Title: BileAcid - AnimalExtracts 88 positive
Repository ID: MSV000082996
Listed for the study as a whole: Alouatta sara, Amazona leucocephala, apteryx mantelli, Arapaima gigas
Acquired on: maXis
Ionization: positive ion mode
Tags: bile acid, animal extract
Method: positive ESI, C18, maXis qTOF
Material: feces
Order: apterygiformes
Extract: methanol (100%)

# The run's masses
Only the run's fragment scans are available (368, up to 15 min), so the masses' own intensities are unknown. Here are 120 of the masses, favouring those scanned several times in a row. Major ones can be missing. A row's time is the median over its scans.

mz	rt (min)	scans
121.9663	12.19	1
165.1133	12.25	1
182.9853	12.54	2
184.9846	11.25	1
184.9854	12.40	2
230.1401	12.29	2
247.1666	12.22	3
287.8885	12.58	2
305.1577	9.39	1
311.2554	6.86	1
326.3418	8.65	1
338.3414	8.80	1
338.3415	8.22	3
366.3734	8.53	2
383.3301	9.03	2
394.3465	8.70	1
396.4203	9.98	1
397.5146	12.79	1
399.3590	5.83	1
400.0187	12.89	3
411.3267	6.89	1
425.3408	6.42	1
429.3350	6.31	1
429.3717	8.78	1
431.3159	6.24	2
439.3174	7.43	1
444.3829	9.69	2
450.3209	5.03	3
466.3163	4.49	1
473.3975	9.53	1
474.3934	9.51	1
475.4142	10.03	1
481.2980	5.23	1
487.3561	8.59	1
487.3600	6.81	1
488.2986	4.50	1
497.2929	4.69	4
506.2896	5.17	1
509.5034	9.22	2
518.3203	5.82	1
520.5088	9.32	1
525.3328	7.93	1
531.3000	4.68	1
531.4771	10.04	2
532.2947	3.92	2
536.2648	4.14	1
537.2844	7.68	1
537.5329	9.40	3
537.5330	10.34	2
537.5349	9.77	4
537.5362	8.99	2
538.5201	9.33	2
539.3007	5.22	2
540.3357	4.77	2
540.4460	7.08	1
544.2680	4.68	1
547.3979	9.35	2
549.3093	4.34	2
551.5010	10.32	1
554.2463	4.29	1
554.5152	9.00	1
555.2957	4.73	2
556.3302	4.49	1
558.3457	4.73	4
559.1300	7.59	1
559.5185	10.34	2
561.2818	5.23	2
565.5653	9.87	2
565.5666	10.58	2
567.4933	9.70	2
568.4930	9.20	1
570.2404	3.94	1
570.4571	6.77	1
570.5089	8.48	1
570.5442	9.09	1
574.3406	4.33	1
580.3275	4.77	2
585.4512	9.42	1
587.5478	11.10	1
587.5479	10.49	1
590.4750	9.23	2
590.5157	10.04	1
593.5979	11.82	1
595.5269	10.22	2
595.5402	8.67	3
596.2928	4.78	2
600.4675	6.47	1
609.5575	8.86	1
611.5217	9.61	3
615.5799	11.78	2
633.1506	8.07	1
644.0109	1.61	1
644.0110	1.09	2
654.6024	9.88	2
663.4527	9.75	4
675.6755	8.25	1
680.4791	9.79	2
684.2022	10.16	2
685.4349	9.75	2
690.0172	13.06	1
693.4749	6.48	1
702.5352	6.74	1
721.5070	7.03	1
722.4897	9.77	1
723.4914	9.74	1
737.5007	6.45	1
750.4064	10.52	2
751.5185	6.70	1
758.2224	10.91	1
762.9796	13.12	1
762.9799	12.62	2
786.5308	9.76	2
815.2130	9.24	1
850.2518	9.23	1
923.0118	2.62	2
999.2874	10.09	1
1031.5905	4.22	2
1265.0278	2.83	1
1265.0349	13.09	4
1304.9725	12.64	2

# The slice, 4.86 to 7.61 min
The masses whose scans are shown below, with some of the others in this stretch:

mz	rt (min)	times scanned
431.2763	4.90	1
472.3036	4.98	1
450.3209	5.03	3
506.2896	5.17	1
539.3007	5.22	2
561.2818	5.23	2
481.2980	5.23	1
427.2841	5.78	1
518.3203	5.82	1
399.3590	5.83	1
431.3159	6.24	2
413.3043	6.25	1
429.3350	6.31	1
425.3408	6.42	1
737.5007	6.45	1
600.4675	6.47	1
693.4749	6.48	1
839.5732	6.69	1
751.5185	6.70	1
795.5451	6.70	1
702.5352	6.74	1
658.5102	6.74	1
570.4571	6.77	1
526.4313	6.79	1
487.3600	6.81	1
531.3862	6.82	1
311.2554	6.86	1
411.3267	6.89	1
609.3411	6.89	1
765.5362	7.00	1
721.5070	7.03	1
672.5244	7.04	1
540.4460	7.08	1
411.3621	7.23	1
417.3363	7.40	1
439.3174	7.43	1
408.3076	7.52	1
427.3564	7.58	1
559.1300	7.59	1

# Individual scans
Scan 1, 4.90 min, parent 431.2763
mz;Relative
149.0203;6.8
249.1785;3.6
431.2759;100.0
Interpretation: Best ion formula, uncertain: C24H40NaO5+. This scan alone may not settle the call.
Annotated peaks:
  431.2759: C24H40NaO5+ precursor
  149.0203: C6H6NaO3+

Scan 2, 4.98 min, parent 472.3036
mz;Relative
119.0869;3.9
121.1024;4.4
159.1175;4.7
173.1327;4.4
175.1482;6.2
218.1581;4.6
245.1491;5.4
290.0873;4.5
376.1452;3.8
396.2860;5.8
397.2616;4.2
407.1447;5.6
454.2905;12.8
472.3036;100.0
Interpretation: Ion formula C26H43NNaO5+; adduct and structure open. Another ion of the same compound would help confirm this.

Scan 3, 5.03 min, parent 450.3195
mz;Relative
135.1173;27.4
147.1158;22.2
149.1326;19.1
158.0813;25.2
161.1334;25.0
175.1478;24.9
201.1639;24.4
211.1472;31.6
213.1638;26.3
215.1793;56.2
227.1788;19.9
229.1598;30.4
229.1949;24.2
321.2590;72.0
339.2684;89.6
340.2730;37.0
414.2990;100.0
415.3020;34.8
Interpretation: Likely Glycoursodeoxycholic acid, CC(CCC(=O)NCC(=O)O)C1CCC2C3C(O)CC4CC(O)CCC4(C)C3CCC12C (C26H43NO5, [M+H]+).
Annotated peaks:
  414.2990: C26H40NO3+ (2 H2O lost)
  339.2684: C24H35O+
  321.2590: C24H33+
  229.1949: C17H25+
  229.1598: C16H21O+
  227.1788: C17H23+
  215.1793: C16H23+
  213.1638: C16H21+
  211.1472: C16H19+
  201.1639: C15H21+
  175.1478: C13H19+
  161.1334: C12H17+
  158.0813: C7H12NO3+ (*C(C)CCC(=O)NCC(=O)O)
  149.1326: C11H17+
  135.1173: C10H15+
Candidates for C26H43NO5 [M+H]+, with the chance of each:
  Glycoursodeoxycholic acid, CC(CCC(=O)NCC(=O)O)C1CCC2C3C(O)CC4CC(O)CCC4(C)C3CCC12C: 80%
  glycodeoxycholic acid, CC(CCC(=O)NCC(=O)O)C1CCC2C3CCC4CC(O)CCC4(C)C3CC(O)C12C: 3%
  none of these: 17%

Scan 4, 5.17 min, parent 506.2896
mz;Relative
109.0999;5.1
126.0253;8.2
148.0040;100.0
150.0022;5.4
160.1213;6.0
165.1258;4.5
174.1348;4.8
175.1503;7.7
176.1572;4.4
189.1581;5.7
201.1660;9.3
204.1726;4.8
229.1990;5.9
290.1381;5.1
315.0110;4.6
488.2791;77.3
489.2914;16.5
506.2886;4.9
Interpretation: Tentatively Taurolithocholic acid, CC(CCC(=O)NCCS(=O)(=O)O)C1CCC2C3CCC4CC(O)CCC4(C)C3CCC12C or a related isomer (C26H45NO5S, [M+Na]+). This scan alone may not settle the call.
Annotated peaks:
  506.2886: C26H45NNaO5S+ precursor
  488.2791: C26H43NNaO4S+ (H2O lost)
  229.1990: C14H29S+
  204.1726: C12H23NNa+
  165.1258: C9H18NaO+
  148.0040: C2H7NNaO3S+

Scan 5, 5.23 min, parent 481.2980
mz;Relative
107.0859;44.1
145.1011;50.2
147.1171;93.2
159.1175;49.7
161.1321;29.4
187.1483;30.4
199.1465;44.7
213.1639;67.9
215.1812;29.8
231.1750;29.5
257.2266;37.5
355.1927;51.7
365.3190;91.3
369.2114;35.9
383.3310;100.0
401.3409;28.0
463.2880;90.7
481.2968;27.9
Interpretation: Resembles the [M+H-2H2O]+ spectrum of a known compound (CC(CCCC(C)(O)COS(=O)(=O)O)C1CCC2C3C(O)CC4CC(O)CCC4(C)C3CC(O)C12C, m/z 497.2931); the precursor differs by -O. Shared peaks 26, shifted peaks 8. Ion formula C27H45O5S+. The link is tentative.
Annotated peaks:
  481.2968: C27H45O5S+ precursor
  463.2880: C27H43O4S+ (H2O lost)
  401.3409: C27H45O2+ (SO3 lost)
  383.3310: C27H43O+ (H2O4S lost)
  257.2266: C19H29+
  213.1639: C16H21+
  187.1483: C14H19+
  161.1321: C12H17+
  159.1175: C12H15+
  147.1171: C11H15+
  145.1011: C11H13+
  107.0859: C8H11+

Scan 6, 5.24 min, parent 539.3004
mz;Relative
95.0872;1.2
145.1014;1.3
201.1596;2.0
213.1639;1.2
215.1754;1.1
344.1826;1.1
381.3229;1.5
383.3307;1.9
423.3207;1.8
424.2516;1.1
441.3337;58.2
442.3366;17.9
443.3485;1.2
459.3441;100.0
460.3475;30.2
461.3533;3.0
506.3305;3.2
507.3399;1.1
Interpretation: Likely formula C27H48O7S ([M+Na]+, ion C27H48NaO7S+). This scan alone may not settle the call.
Annotated peaks:
  459.3441: C27H48NaO4+ (SO3 lost)
  441.3337: C27H46NaO3+ (H2O4S lost)

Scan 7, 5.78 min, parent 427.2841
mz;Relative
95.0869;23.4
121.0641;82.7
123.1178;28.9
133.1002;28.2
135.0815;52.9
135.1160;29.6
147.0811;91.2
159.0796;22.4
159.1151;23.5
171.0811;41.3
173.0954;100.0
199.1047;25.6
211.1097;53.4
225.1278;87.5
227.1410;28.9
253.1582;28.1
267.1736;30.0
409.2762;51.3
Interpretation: Ion formula C27H39O4+; adduct and structure open.
Annotated peaks:
  267.1736: C19H23O+ (C8H16O3 lost)
  253.1582: C18H21O+ (C9H18O3 lost)
  225.1278: C16H17O+
  173.0954: C12H13O+
  171.0811: C12H11O+
  159.0796: C11H11O+
  147.0811: C10H11O+
  135.1160: C10H15+
  123.1178: C9H15+
  121.0641: C8H9O+

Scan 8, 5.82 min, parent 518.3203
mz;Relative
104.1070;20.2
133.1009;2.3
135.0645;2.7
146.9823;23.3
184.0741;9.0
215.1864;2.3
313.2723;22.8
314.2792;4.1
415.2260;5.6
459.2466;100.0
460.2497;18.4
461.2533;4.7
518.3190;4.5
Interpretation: Lipid LPC 16:0 (C24H50NO7P, [M+Na]+); chains and positions are not fixed.
Annotated peaks:
  518.3190: C24H50NNaO7P+ precursor
  459.2466: C21H41NaO7P+ (C3H9N lost)
  146.9823: C2H5NaO4P+
  104.1070: C5H14NO+

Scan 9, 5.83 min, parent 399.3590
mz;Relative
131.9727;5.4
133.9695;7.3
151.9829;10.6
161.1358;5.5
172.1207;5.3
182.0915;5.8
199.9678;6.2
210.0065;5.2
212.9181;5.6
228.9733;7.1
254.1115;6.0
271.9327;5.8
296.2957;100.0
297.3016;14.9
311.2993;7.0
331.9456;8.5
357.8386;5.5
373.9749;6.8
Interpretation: Best ion formula, uncertain: C23H47N2O3+.
Annotated peaks:
  296.2957: C19H38NO+ (C4H9NO2 lost)
Candidates for C23H46N2O3 [M+H]+, with the chance of each:
  pendecamaine, CCCCCCCCCCCCCCCC(=O)NCCC[N+](C)(C)CC(=O)[O-]: 32%
  none of these: 68%

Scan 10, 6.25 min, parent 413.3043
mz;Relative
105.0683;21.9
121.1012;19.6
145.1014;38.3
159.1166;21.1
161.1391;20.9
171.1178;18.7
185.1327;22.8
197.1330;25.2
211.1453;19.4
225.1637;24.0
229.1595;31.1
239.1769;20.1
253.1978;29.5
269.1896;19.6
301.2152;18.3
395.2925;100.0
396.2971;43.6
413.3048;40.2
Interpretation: Ion formula C27H41O3+; adduct and structure open.

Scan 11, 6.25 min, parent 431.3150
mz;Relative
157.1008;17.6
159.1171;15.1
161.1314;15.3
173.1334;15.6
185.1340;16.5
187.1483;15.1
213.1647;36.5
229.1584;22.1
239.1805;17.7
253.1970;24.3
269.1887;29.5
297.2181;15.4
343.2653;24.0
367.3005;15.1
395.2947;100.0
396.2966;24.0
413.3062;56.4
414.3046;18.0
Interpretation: Ion formula C27H43O4+; adduct and structure open.
Annotated peaks:
  413.3062: C27H41O3+ (H2O lost)
  395.2947: C27H39O2+ (2 H2O lost)
  367.3005: C26H39O+ (CH2O2 + H2O lost)
  239.1805: C18H23+ (C9H20O4 lost)
  229.1584: C16H21O+
  213.1647: C16H21+
  187.1483: C14H19+
  173.1334: C13H17+
  159.1171: C12H15+
  157.1008: C12H13+

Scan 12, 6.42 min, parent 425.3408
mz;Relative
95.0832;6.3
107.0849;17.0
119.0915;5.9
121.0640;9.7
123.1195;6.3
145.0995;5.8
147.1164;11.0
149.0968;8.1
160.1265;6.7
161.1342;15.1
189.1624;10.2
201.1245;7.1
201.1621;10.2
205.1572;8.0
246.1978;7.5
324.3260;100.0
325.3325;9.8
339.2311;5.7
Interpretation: Best ion formula, uncertain: C29H45O2+. Much of the strong signal is not assigned to this ion.

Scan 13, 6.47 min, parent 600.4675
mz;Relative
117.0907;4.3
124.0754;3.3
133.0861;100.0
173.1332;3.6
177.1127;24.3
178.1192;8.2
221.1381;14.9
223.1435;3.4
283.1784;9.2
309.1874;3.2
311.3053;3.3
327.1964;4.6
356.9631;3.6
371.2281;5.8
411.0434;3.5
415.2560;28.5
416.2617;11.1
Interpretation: Tentatively Polidocanol, CCCCCCCCCCCCOCCOCCOCCOCCOCCOCCOCCOCCOCCO or a related isomer (C30H62O10, [M+NH4]+).
Annotated peaks:
  371.2281: C16H35O9+
  221.1381: C10H21O5+
  177.1127: C8H17O4+
  133.0861: C6H13O3+
  117.0907: C6H13O2+

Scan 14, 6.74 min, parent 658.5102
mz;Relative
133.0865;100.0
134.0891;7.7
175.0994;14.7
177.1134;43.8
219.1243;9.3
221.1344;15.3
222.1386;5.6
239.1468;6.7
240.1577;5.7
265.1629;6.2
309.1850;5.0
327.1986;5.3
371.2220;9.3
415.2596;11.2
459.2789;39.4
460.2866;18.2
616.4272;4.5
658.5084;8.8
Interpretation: Best ion formula, uncertain: C33H72NO11+. The call may need more than this one scan.
Annotated peaks:
  658.5084: C33H72NO11+ precursor
  459.2789: C20H43O11+ (C13H29N lost)
  309.1850: C21H25O2+
  175.0994: C11H13NO+•
  133.0865: C6H13O3+

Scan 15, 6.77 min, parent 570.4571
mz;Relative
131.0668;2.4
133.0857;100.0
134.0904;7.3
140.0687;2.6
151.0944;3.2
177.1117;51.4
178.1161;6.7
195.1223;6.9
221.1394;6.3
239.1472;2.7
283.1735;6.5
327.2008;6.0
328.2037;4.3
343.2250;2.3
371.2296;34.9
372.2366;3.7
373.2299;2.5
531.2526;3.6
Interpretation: Likely formula C29H60O9 ([M+NH4]+, ion C29H64NO9+). This scan alone may not settle the call.
Annotated peaks:
  327.2008: C14H31O8+
  221.1394: C10H21O5+
  195.1223: C8H19O5+
  177.1117: C8H17O4+
  133.0857: C6H13O3+
Candidates for C29H60O9 [M+NH4]+, with the chance of each:
  CCCCCCCCCCCC(C)OCCOCCOCCOCCOCCOCCOCCOCCO: 14%
  CCCCCCCCCCCCCOCCOCCOCCOCCOCCOCCOCCOCCO: 4%
  none of these: 82%

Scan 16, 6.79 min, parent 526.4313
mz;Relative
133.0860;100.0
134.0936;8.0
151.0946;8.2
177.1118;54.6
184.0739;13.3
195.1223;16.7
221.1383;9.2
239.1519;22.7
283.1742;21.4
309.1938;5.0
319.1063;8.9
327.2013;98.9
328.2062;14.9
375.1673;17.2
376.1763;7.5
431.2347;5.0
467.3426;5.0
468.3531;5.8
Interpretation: Ion formula C27H60NO8+; adduct and structure open.
Annotated peaks:
  468.3531: C23H50NO8+ (C4H10 lost)
  327.2013: C14H31O8+ (C13H29N lost)
  283.1742: C12H27O7+
  239.1519: C13H21NO3+•
  195.1223: C8H19O5+

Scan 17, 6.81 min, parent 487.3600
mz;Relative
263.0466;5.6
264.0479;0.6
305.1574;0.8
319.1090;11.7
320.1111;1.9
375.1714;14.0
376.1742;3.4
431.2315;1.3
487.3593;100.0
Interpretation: Best ion formula, uncertain: C25H52NaO7+. Another ion of the same compound would help confirm this.

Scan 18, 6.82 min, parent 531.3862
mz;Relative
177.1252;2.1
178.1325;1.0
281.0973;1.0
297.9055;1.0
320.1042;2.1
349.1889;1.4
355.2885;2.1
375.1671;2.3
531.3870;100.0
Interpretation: Ion formula C27H56NaO8+; adduct and structure open. Another ion of the same compound would help confirm this.

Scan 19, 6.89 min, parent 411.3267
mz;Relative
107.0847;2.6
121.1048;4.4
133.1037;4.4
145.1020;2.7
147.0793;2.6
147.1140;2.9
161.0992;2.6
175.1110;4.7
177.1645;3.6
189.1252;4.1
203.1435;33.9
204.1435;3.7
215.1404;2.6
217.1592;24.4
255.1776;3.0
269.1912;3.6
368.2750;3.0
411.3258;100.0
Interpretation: Small ions: 145.1020 C11H13+. Ranked ion formulas (unconfirmed): C28H43O2+, score 0.40.

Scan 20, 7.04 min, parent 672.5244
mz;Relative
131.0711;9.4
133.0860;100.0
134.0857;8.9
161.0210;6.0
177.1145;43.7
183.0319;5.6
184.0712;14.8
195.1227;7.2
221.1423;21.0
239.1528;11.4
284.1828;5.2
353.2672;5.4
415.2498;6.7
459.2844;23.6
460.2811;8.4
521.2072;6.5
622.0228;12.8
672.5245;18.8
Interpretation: Best ion formula, uncertain: C34H74NO11+. The call may need more than this one scan.
Annotated peaks:
  672.5245: C34H74NO11+ precursor
  353.2672: C21H37O4+
  239.1528: C13H21NO3+•
  195.1227: C8H19O5+
  177.1145: C11H15NO+•
  133.0860: C6H13O3+
  131.0711: C6H11O3+

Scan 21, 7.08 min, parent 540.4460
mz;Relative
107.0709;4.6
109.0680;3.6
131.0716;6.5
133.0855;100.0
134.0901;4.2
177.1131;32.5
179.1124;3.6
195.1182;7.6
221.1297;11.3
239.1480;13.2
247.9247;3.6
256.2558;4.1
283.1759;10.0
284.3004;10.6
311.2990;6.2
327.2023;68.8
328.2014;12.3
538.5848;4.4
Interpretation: Likely formula C28H58O8 ([M+NH4]+, ion C28H62NO8+).
Annotated peaks:
  327.2023: C14H31O8+
  283.1759: C12H27O7+
  239.1480: C10H23O6+
  107.0709: C4H11O3+
Candidates for C28H58O8 [M+NH4]+, with the chance of each:
  CCCCCCCCCCCCCCOCCOCCOCCOCCOCCOCCOCCO: 51%
  CCCCCCCCCCCCC(C)OCCOCCOCCOCCOCCOCCOCCO (in silico): 3%
  none of these: 46%

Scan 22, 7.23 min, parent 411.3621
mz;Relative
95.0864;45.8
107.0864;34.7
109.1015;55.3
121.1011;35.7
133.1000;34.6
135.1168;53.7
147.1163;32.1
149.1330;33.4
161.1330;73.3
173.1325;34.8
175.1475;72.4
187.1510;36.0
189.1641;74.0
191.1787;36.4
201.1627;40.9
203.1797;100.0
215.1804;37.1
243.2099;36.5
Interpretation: Likely formula C29H46O ([M+H]+, ion C29H47O+).
Annotated peaks:
  243.2099: C18H27+ (C11H20O lost)
  215.1804: C16H23+ (C13H24O lost)
  203.1797: C15H23+
  191.1787: C14H23+
  189.1641: C14H21+
  175.1475: C13H19+
  173.1325: C13H17+
  161.1330: C12H17+
  149.1330: C11H17+
  147.1163: C11H15+
  135.1168: C10H15+
  121.1011: C9H13+
  109.1015: C8H13+
  107.0864: C8H11+
  95.0864: C7H11+
Candidates for C29H46O [M+H]+, with the chance of each:
  CC1(C)CCC2CCC3(C)C(=CCC4C5(C)CCC(=O)C(C)(C)C5CCC43C)C2C1: 29%
  CC1CCC2(C)CCC3(C)C(=CCC4C5(C)CCC(=O)C(C)C5CCC43C)C2C1C: 3%
  none of these: 68%

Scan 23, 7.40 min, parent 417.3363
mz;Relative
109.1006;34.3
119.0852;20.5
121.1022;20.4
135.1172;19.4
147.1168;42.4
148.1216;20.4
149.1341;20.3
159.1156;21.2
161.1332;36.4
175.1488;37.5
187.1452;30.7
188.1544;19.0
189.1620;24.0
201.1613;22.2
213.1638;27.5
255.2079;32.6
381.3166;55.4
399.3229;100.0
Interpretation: Ion formula C27H45O3+; adduct and structure open.

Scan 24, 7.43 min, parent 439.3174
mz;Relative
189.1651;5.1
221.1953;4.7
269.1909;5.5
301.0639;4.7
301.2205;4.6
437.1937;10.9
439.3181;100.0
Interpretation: Ion formula C27H44NaO3+; adduct and structure open. Another ion of the same compound would help confirm this.

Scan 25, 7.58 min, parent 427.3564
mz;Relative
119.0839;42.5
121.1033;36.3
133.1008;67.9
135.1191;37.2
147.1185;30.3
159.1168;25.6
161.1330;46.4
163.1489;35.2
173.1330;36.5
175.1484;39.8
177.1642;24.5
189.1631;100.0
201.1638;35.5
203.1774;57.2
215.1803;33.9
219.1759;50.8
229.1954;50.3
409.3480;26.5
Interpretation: Ion formula C29H47O2+; adduct and structure open.
Annotated peaks:
  409.3480: C29H45O+ (H2O lost)
  229.1954: C17H25+ (C12H22O2 lost)
  215.1803: C16H23+
  201.1638: C15H21+
  189.1631: C14H21+
  177.1642: C13H21+
  175.1484: C13H19+
  173.1330: C13H17+
  163.1489: C12H19+
  161.1330: C12H17+
  159.1168: C12H15+
  133.1008: C10H13+
Candidates for C29H46O2 [M+H]+, with the chance of each:
  CC1C(=O)CCC2(C)C1CCC1(C)C2CCC2C3C4OCC3(CCC4(C)C)CCC21C: 15%
  CC1(C)CCC23CCC4(C)C(CCC5C6(C)CCC(=O)C(C)(C)C6CCC54C)C2C1O3: 9%
  none of these: 76%

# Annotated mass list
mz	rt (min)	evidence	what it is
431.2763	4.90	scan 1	tentatively C24H40NaO5+
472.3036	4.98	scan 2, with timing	probably [M+Na]+ of the molecule that gives 450.3209 (likely Glycoursodeoxycholic acid)
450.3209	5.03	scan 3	likely Glycoursodeoxycholic acid, C26H43NO5 [M+H]+
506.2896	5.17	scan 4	tentatively Taurolithocholic acid or an isomer, C26H45NO5S [M+Na]+
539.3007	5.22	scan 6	probably C27H48O7S [M+Na]+
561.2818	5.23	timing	probably [M+2Na-H]+ of the molecule that gives 539.3007 (C27H48O7S)
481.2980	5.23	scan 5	C27H45O5S+
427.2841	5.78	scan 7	C27H39O4+
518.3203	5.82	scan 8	LPC 16:0, C24H50NO7P [M+Na]+
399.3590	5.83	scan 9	tentatively C23H47N2O3+
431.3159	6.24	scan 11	C27H43O4+
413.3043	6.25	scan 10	probably C27H41O3+
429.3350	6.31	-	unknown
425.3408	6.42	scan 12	tentatively C29H45O2+ (the spectrum may be mixed)
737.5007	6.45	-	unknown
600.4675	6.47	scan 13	tentatively Polidocanol or an isomer, C30H62O10 [M+NH4]+, usually a lab contaminant
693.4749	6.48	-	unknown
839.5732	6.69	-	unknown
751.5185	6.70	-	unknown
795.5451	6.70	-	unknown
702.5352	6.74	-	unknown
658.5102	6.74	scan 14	tentatively C33H72NO11+
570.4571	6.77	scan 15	probably C29H60O9 [M+NH4]+
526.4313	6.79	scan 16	C27H60NO8+
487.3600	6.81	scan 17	tentatively C25H52NaO7+
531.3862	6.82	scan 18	probably C27H56NaO8+
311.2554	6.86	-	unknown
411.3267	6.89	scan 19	unknown
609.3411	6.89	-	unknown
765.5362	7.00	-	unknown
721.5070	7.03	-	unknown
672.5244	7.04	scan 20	tentatively C34H74NO11+
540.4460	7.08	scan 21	probably C28H58O8 [M+NH4]+
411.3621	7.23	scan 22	probably C29H46O [M+H]+
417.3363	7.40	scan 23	probably C27H45O3+
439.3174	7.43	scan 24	probably C27H44NaO3+
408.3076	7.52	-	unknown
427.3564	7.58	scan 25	C29H47O2+
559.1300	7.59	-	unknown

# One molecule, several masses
- At 5.03 min, 2 masses probably come from one molecule, likely Glycoursodeoxycholic acid (C26H43NO5): 450.3209 [M+H]+ and 472.3036 [M+Na]+.
- At 5.22 min, 2 masses probably come from one molecule, C27H48O7S: 539.3007 [M+Na]+ and 561.2818 [M+2Na-H]+.